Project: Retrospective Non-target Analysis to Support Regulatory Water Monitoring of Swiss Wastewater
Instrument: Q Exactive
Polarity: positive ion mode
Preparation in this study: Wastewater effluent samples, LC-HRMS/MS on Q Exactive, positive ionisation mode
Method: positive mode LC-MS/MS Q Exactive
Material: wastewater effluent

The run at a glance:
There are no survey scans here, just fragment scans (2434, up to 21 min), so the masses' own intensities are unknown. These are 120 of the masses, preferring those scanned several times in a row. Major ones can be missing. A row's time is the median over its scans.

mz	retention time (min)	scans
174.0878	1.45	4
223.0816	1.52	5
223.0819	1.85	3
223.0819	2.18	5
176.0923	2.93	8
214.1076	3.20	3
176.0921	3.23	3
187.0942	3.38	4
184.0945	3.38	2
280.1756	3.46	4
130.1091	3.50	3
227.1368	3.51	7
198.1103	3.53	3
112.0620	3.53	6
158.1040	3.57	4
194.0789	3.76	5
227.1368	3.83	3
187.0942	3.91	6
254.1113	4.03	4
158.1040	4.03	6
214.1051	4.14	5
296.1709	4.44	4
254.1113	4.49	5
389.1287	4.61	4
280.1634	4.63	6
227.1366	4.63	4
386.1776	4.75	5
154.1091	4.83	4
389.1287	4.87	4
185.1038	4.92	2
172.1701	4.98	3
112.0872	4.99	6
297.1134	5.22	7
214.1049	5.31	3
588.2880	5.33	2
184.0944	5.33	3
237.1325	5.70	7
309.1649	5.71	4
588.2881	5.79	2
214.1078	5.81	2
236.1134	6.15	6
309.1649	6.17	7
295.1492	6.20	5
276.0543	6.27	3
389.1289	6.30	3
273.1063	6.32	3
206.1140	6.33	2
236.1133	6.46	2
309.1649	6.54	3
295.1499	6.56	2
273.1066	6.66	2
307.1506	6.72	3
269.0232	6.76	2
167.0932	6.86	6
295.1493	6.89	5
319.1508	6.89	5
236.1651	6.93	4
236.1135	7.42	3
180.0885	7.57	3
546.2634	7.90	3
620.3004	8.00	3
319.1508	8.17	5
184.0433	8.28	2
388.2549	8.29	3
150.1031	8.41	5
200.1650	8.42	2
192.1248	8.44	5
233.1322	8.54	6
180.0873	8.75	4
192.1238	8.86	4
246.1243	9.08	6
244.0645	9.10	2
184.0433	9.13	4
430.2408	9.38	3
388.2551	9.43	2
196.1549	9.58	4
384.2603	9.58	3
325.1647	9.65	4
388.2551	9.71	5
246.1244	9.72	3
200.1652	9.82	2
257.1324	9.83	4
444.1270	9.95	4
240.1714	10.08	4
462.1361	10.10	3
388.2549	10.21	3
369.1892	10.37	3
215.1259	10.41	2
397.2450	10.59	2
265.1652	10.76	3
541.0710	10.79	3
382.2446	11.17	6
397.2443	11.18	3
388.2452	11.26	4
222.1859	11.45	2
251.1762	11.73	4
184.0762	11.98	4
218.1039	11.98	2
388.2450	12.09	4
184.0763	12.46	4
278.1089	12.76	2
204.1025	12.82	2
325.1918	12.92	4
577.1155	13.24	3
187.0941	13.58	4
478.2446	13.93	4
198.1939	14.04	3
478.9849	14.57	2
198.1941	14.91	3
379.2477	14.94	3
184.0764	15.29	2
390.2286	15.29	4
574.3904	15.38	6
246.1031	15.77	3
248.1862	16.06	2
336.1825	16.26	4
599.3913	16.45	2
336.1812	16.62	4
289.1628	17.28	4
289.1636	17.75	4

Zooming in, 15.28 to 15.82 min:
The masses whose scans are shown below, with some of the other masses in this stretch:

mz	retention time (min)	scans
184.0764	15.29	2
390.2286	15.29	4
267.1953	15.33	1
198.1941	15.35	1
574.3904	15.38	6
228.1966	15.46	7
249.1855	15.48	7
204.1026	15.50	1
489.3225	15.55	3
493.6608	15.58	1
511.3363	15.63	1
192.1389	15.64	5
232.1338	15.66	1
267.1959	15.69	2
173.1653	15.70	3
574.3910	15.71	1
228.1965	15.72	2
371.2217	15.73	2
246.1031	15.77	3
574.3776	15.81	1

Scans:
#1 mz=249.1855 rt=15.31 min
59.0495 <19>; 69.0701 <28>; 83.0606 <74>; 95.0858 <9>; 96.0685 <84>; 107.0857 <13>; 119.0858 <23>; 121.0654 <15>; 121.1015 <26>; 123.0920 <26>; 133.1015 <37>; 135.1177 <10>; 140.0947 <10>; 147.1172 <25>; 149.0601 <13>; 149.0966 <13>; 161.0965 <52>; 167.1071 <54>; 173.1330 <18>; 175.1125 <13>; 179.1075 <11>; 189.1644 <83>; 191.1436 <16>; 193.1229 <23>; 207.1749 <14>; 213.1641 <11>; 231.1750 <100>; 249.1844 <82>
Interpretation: Ion formula C16H25O2+; adduct and structure open. (p = 1.00).
Peak assignments:
  249.1844: precursor
  231.1750: C16H23O+
  213.1641: C16H21+
  207.1749: C14H23O+
  193.1229: C12H17O2+
  191.1436: C13H19O+
  189.1644: C14H21+
  179.1075: C11H15O2+
  175.1125: C12H15O+
  173.1330: C13H17+
  167.1071: C10H15O2+
  161.0965: C11H13O+
  149.0966: C10H13O+
  149.0601: C9H9O2+
  147.1172: C11H15+
  135.1177: C10H15+
  133.1015: C10H13+
  121.1015: C9H13+
  121.0654: C8H9O+
  119.0858: C9H11+
  107.0857: C8H11+
  95.0858: C7H11+
  69.0701: C5H9+
  59.0495: C3H7O+

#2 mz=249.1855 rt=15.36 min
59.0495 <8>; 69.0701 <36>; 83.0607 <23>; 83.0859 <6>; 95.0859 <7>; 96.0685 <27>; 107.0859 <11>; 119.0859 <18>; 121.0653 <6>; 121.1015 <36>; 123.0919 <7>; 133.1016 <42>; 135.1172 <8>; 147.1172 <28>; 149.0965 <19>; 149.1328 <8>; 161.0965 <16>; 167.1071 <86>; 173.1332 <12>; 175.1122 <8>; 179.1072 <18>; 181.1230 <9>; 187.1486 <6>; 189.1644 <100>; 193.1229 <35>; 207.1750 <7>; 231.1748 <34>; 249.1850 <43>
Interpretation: Ion C16H25O2+, likely [M+H]+ of C16H24O2; structure open. (p = 0.87).
Peak assignments:
  249.1850: precursor
  231.1748: C16H23O+
  207.1750: C14H23O+
  193.1229: C12H17O2+
  189.1644: C14H21+
  187.1486: C14H19+
  181.1230: C11H17O2+
  179.1072: C11H15O2+
  175.1122: C12H15O+
  173.1332: C13H17+
  167.1071: C10H15O2+
  161.0965: C11H13O+
  149.1328: C11H17+
  149.0965: C10H13O+
  147.1172: C11H15+
  135.1172: C10H15+
  133.1016: C10H13+
  121.1015: C9H13+
  121.0653: C8H9O+
  119.0859: C9H11+
  107.0859: C8H11+
  95.0859: C7H11+
  83.0859: C6H11+
  69.0701: C5H9+
  59.0495: C3H7O+

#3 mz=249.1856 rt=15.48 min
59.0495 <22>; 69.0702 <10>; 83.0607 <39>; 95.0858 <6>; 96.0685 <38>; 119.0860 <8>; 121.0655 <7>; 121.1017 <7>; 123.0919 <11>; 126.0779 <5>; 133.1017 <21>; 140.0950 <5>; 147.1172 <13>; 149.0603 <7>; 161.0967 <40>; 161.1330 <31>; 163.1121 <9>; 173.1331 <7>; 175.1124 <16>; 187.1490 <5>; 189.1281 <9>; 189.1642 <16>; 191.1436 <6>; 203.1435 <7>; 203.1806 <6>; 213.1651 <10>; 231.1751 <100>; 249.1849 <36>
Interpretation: Ion formula C16H25O2+; adduct and structure open. (p = 1.00).
Peak assignments:
  249.1849: precursor
  231.1751: C16H23O+
  213.1651: C16H21+
  203.1806: C15H23+
  203.1435: C14H19O+
  191.1436: C13H19O+
  189.1642: C14H21+
  189.1281: C13H17O+
  187.1490: C14H19+
  175.1124: C12H15O+
  173.1331: C13H17+
  163.1121: C11H15O+
  161.1330: C12H17+
  161.0967: C11H13O+
  149.0603: C9H9O2+
  147.1172: C11H15+
  133.1017: C10H13+
  121.1017: C9H13+
  121.0655: C8H9O+
  119.0860: C9H11+
  95.0858: C7H11+
  69.0702: C5H9+
  59.0495: C3H7O+

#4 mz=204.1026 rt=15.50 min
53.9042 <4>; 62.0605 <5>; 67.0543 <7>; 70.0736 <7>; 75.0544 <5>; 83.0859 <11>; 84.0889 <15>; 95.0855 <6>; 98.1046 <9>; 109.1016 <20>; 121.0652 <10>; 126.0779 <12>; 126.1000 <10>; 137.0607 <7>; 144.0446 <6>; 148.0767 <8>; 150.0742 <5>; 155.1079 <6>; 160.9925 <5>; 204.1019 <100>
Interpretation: Ion C12H14NO2+, likely [M+H]+ of C12H13NO2; structure open.

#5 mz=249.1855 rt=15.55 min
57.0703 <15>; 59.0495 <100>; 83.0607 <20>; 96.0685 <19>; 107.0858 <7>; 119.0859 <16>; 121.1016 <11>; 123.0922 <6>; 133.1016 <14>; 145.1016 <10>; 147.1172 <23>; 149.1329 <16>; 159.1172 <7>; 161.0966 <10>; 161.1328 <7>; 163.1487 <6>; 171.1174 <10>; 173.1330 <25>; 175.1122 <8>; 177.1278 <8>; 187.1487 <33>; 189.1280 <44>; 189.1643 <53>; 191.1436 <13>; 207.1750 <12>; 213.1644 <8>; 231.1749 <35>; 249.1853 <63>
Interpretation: Ion formula C16H25O2+; adduct and structure open. (p = 1.00).
Peak assignments:
  249.1853: precursor
  231.1749: C16H23O+
  213.1644: C16H21+
  207.1750: C14H23O+
  191.1436: C13H19O+
  189.1643: C14H21+
  189.1280: C13H17O+
  187.1487: C14H19+
  177.1278: C12H17O+
  175.1122: C12H15O+
  173.1330: C13H17+
  171.1174: C13H15+
  163.1487: C12H19+
  161.1328: C12H17+
  161.0966: C11H13O+
  159.1172: C12H15+
  149.1329: C11H17+
  147.1172: C11H15+
  145.1016: C11H13+
  133.1016: C10H13+
  121.1016: C9H13+
  119.0859: C9H11+
  107.0858: C8H11+
  59.0495: C3H7O+
  57.0703: C4H9+

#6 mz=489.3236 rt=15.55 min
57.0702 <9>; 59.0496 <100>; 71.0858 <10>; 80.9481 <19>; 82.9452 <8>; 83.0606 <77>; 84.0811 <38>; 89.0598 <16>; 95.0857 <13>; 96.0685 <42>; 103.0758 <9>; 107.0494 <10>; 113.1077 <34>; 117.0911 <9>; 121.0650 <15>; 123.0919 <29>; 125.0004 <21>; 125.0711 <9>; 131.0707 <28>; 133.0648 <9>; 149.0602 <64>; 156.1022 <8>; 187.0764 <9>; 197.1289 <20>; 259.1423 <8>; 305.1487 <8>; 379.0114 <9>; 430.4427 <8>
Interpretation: Small ions: 156.1022 C8H14NO2+, 133.0648 C9H9O+, 131.0707 C6H11O3+, 125.0711 C6H9N2O+, 123.0919 C7H11N2+, 121.0650 C8H9O+, 117.0911 C6H13O2+, 113.1077 C6H13N2+, 107.0494 C7H7O+, 103.0758 C5H11O2+, 95.0857 C7H11+, 89.0598 C4H9O2+, 84.0811 C5H10N+, 83.0606 C4H7N2+, 71.0858 C5H11+, 59.0496 C3H7O+, 57.0702 C4H9+. Possible markers: 89.0598 (polyethylene glycol unit), 84.0811 (lysine or pipecolate immonium). Tentative formulas, best first: C30H41N4O2+ 0.11.

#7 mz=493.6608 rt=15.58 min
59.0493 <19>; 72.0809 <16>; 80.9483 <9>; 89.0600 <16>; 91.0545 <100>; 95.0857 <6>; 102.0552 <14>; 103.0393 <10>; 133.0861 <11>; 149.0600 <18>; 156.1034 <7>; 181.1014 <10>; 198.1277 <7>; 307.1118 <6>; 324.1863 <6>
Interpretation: Small ions: 133.0861 C6H13O3+, 103.0393 C4H7O3+, 102.0552 C4H8NO2+, 95.0857 C7H11+, 91.0545 C7H7+, 89.0600 C4H9O2+, 72.0809 C4H10N+, 59.0493 C3H7O+. Possible markers: 91.0545 (benzyl or tropylium), 89.0600 (polyethylene glycol unit).

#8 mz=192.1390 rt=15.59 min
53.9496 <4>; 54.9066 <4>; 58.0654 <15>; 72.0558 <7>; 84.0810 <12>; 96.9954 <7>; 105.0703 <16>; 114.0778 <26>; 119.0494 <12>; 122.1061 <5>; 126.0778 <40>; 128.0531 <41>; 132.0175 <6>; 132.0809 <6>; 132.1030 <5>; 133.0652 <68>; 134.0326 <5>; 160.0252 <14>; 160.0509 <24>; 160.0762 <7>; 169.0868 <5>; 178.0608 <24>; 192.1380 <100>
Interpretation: Ion formula C12H18NO+; adduct and structure open. This scan alone may not settle the call.

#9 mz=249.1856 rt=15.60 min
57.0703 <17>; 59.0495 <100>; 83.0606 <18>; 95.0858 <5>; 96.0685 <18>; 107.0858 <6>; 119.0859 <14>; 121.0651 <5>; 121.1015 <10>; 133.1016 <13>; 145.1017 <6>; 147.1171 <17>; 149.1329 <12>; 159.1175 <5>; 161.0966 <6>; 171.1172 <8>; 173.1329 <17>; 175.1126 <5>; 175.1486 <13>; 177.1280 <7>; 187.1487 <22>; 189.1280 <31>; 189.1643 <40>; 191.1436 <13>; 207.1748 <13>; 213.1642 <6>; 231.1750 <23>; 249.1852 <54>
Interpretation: Ion formula C16H25O2+; adduct and structure open. (p = 1.00).
Peak assignments:
  249.1852: precursor
  231.1750: C16H23O+
  213.1642: C16H21+
  207.1748: C14H23O+
  191.1436: C13H19O+
  189.1643: C14H21+
  189.1280: C13H17O+
  187.1487: C14H19+
  177.1280: C12H17O+
  175.1486: C13H19+
  175.1126: C12H15O+
  173.1329: C13H17+
  171.1172: C13H15+
  161.0966: C11H13O+
  159.1175: C12H15+
  149.1329: C11H17+
  147.1171: C11H15+
  145.1017: C11H13+
  133.1016: C10H13+
  121.1015: C9H13+
  121.0651: C8H9O+
  119.0859: C9H11+
  107.0858: C8H11+
  95.0858: C7H11+
  59.0495: C3H7O+
  57.0703: C4H9+

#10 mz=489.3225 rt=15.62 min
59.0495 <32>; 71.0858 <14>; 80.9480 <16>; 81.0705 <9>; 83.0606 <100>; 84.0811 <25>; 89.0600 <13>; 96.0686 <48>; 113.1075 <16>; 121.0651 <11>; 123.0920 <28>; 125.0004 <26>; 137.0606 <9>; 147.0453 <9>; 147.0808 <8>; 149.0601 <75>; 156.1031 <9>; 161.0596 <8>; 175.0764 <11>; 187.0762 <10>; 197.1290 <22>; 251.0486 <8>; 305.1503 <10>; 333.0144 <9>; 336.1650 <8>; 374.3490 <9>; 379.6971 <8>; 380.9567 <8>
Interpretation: Small ions: 123.0920 C7H11N2+, 121.0651 C8H9O+, 113.1075 C6H13N2+, 89.0600 C4H9O2+, 84.0811 C5H10N+, 83.0606 C4H7N2+, 81.0705 C6H9+, 71.0858 C5H11+, 59.0495 C3H7O+. Possible markers: 84.0811 (lysine or pipecolate immonium).

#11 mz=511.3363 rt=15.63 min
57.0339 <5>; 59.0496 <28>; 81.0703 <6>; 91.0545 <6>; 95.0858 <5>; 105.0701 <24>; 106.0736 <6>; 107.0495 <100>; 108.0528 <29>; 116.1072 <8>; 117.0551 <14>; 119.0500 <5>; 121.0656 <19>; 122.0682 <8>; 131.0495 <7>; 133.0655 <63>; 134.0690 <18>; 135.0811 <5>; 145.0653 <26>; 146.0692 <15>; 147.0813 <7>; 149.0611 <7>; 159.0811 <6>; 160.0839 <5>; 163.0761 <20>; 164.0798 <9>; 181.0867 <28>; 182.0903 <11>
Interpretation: Small ions: 135.0811 C9H11O+, 121.0656 C8H9O+, 117.0551 C5H9O3+, 116.1072 C6H14NO+, 107.0495 C7H7O+, 105.0701 C8H9+, 91.0545 C7H7+, 81.0703 C6H9+, 59.0496 C3H7O+.

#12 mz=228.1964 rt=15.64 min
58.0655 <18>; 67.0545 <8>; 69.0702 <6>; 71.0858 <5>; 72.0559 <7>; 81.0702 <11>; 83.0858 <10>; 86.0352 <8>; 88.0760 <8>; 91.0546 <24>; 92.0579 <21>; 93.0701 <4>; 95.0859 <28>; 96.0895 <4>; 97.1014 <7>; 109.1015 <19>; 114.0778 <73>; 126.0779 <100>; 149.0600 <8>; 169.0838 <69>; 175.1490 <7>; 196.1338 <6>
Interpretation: Ion formula C13H26NO2+; adduct and structure open. This scan alone may not settle the call. Some main peaks are unassigned, so the spectrum may be mixed.

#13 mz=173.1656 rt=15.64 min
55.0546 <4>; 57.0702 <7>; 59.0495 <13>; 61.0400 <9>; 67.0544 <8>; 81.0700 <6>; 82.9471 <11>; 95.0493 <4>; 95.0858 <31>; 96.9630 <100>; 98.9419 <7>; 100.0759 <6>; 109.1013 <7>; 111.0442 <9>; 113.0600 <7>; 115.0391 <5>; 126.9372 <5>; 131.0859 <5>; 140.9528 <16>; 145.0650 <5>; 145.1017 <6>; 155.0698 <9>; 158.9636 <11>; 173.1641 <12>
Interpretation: Ion C9H21N2O+, likely [M+H]+ of C9H20N2O; structure open.

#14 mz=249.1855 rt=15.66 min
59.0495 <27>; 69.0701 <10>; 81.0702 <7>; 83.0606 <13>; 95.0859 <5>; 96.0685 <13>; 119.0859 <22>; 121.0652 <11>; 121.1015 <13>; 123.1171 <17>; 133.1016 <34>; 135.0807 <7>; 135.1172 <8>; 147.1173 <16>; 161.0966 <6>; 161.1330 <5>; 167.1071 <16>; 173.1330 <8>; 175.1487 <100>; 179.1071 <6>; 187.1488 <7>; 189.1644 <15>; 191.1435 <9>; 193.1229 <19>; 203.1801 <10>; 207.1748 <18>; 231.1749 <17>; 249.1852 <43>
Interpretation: Ion formula C16H25O2+; adduct and structure open. (p = 1.00).
Peak assignments:
  249.1852: precursor
  231.1749: C16H23O+
  207.1748: C14H23O+
  203.1801: C15H23+
  193.1229: C12H17O2+
  191.1435: C13H19O+
  189.1644: C14H21+
  187.1488: C14H19+
  179.1071: C11H15O2+
  175.1487: C13H19+
  173.1330: C13H17+
  167.1071: C10H15O2+
  161.1330: C12H17+
  161.0966: C11H13O+
  147.1173: C11H15+
  135.1172: C10H15+
  135.0807: C9H11O+
  133.1016: C10H13+
  123.1171: C9H15+
  121.1015: C9H13+
  121.0652: C8H9O+
  119.0859: C9H11+
  95.0859: C7H11+
  81.0702: C6H9+
  69.0701: C5H9+
  59.0495: C3H7O+

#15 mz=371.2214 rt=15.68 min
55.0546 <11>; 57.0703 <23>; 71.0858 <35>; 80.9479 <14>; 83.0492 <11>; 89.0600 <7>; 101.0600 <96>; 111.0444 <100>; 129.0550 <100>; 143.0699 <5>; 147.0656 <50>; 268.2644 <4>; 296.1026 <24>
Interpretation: Small ions: 147.0656 C6H11O4+, 129.0550 C6H9O3+, 111.0444 C6H7O2+, 101.0600 C5H9O2+, 89.0600 C4H9O2+, 83.0492 C5H7O+, 71.0858 C5H11+, 57.0703 C4H9+, 55.0546 C4H7+.

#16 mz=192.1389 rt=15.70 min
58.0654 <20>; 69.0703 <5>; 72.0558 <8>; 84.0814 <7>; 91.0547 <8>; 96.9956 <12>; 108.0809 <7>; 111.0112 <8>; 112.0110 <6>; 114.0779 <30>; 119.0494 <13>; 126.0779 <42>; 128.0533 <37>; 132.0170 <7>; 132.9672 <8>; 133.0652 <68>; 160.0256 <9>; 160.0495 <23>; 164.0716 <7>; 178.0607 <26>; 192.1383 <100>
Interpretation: Ion formula C12H18NO+; adduct and structure open. This scan alone may not settle the call.

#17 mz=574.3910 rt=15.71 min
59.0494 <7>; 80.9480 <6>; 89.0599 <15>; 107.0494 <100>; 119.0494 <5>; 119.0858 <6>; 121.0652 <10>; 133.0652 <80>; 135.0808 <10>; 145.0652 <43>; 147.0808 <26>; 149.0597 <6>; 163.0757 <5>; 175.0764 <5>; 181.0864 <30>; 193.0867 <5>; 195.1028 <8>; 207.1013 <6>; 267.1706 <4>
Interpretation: Tentative composition C37H52NO4+. (p = 0.56).
Peak assignments:
  207.1013: C12H15O3+
  195.1028: C11H15O3+
  193.0867: C11H13O3+
  181.0864: C10H13O3+
  175.0764: C11H11O2+
  163.0757: C10H11O2+
  149.0597: C9H9O2+
  147.0808: C10H11O+
  145.0652: C10H9O+
  135.0808: C9H11O+
  133.0652: C9H9O+
  121.0652: C8H9O+
  119.0858: C9H11+
  119.0494: C8H7O+
  107.0494: C7H7O+
  59.0494: C3H7O+

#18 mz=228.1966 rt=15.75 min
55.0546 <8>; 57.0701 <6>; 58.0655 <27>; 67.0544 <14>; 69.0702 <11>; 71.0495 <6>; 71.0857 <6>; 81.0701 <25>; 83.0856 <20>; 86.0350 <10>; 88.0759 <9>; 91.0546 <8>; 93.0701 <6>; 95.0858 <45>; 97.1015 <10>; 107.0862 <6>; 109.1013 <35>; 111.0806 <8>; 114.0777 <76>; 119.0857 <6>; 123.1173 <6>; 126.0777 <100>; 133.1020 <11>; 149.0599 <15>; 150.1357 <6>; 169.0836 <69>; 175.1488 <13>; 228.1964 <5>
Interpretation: Ion formula C13H26NO2+; adduct and structure open. This scan alone may not settle the call.

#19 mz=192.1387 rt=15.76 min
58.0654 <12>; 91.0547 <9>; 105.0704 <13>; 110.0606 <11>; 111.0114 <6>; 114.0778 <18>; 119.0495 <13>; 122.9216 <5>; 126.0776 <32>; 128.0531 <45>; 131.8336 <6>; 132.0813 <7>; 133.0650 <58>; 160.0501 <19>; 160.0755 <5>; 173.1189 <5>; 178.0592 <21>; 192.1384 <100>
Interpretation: Ion formula C12H18NO+; adduct and structure open.

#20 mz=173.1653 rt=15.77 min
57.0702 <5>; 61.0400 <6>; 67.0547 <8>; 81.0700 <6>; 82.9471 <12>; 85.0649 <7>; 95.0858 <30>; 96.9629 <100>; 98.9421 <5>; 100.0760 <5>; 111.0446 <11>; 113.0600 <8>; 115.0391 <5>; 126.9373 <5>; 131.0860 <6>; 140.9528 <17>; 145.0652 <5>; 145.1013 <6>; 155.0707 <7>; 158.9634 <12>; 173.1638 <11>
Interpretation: Ion C9H21N2O+, likely [M+H]+ of C9H20N2O; structure open.

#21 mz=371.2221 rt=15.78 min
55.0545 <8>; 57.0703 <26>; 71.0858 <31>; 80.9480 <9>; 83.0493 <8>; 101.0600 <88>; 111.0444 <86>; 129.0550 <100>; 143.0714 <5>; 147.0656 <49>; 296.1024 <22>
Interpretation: Tentative formulas, best first: C23H31O4+ 0.60. Under C23H31O4+: assigned ions: 147.0656 C6H11O4+, 143.0714 C7H11O3+, 129.0550 C6H9O3+, 111.0444 C6H7O2+, 101.0600 C5H9O2+, 83.0493 C5H7O+, 71.0858 C5H11+, 57.0703 C4H9+, 55.0545 C4H7+.

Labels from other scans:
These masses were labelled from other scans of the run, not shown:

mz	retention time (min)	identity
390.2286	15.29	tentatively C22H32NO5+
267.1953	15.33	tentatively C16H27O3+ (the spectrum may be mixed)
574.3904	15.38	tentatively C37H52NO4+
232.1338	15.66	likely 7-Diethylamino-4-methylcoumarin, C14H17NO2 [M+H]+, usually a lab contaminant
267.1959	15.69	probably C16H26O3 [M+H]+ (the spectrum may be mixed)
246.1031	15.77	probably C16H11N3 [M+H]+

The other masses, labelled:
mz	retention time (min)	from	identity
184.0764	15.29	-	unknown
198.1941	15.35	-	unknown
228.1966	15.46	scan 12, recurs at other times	probably C13H26NO2+ (the spectrum may be mixed) (perhaps background, or a peak's tail)
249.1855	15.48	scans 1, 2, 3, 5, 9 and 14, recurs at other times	probably C16H24O2 [M+H]+ (perhaps background, or a peak's tail)
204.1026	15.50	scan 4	probably C12H13NO2 [M+H]+
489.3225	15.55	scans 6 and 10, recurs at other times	unknown (perhaps background, or a peak's tail)
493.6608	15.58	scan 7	unknown
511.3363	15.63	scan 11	unknown
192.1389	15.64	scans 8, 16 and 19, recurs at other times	probably C12H18NO+ (perhaps background, or a peak's tail)
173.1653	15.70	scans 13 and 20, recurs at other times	probably C9H20N2O [M+H]+ (perhaps background, or a peak's tail)
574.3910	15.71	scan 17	tentatively C37H52NO4+
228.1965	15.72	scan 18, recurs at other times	probably C13H26NO2+ (perhaps background, or a peak's tail)
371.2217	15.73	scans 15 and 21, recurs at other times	unknown (perhaps background, or a peak's tail)
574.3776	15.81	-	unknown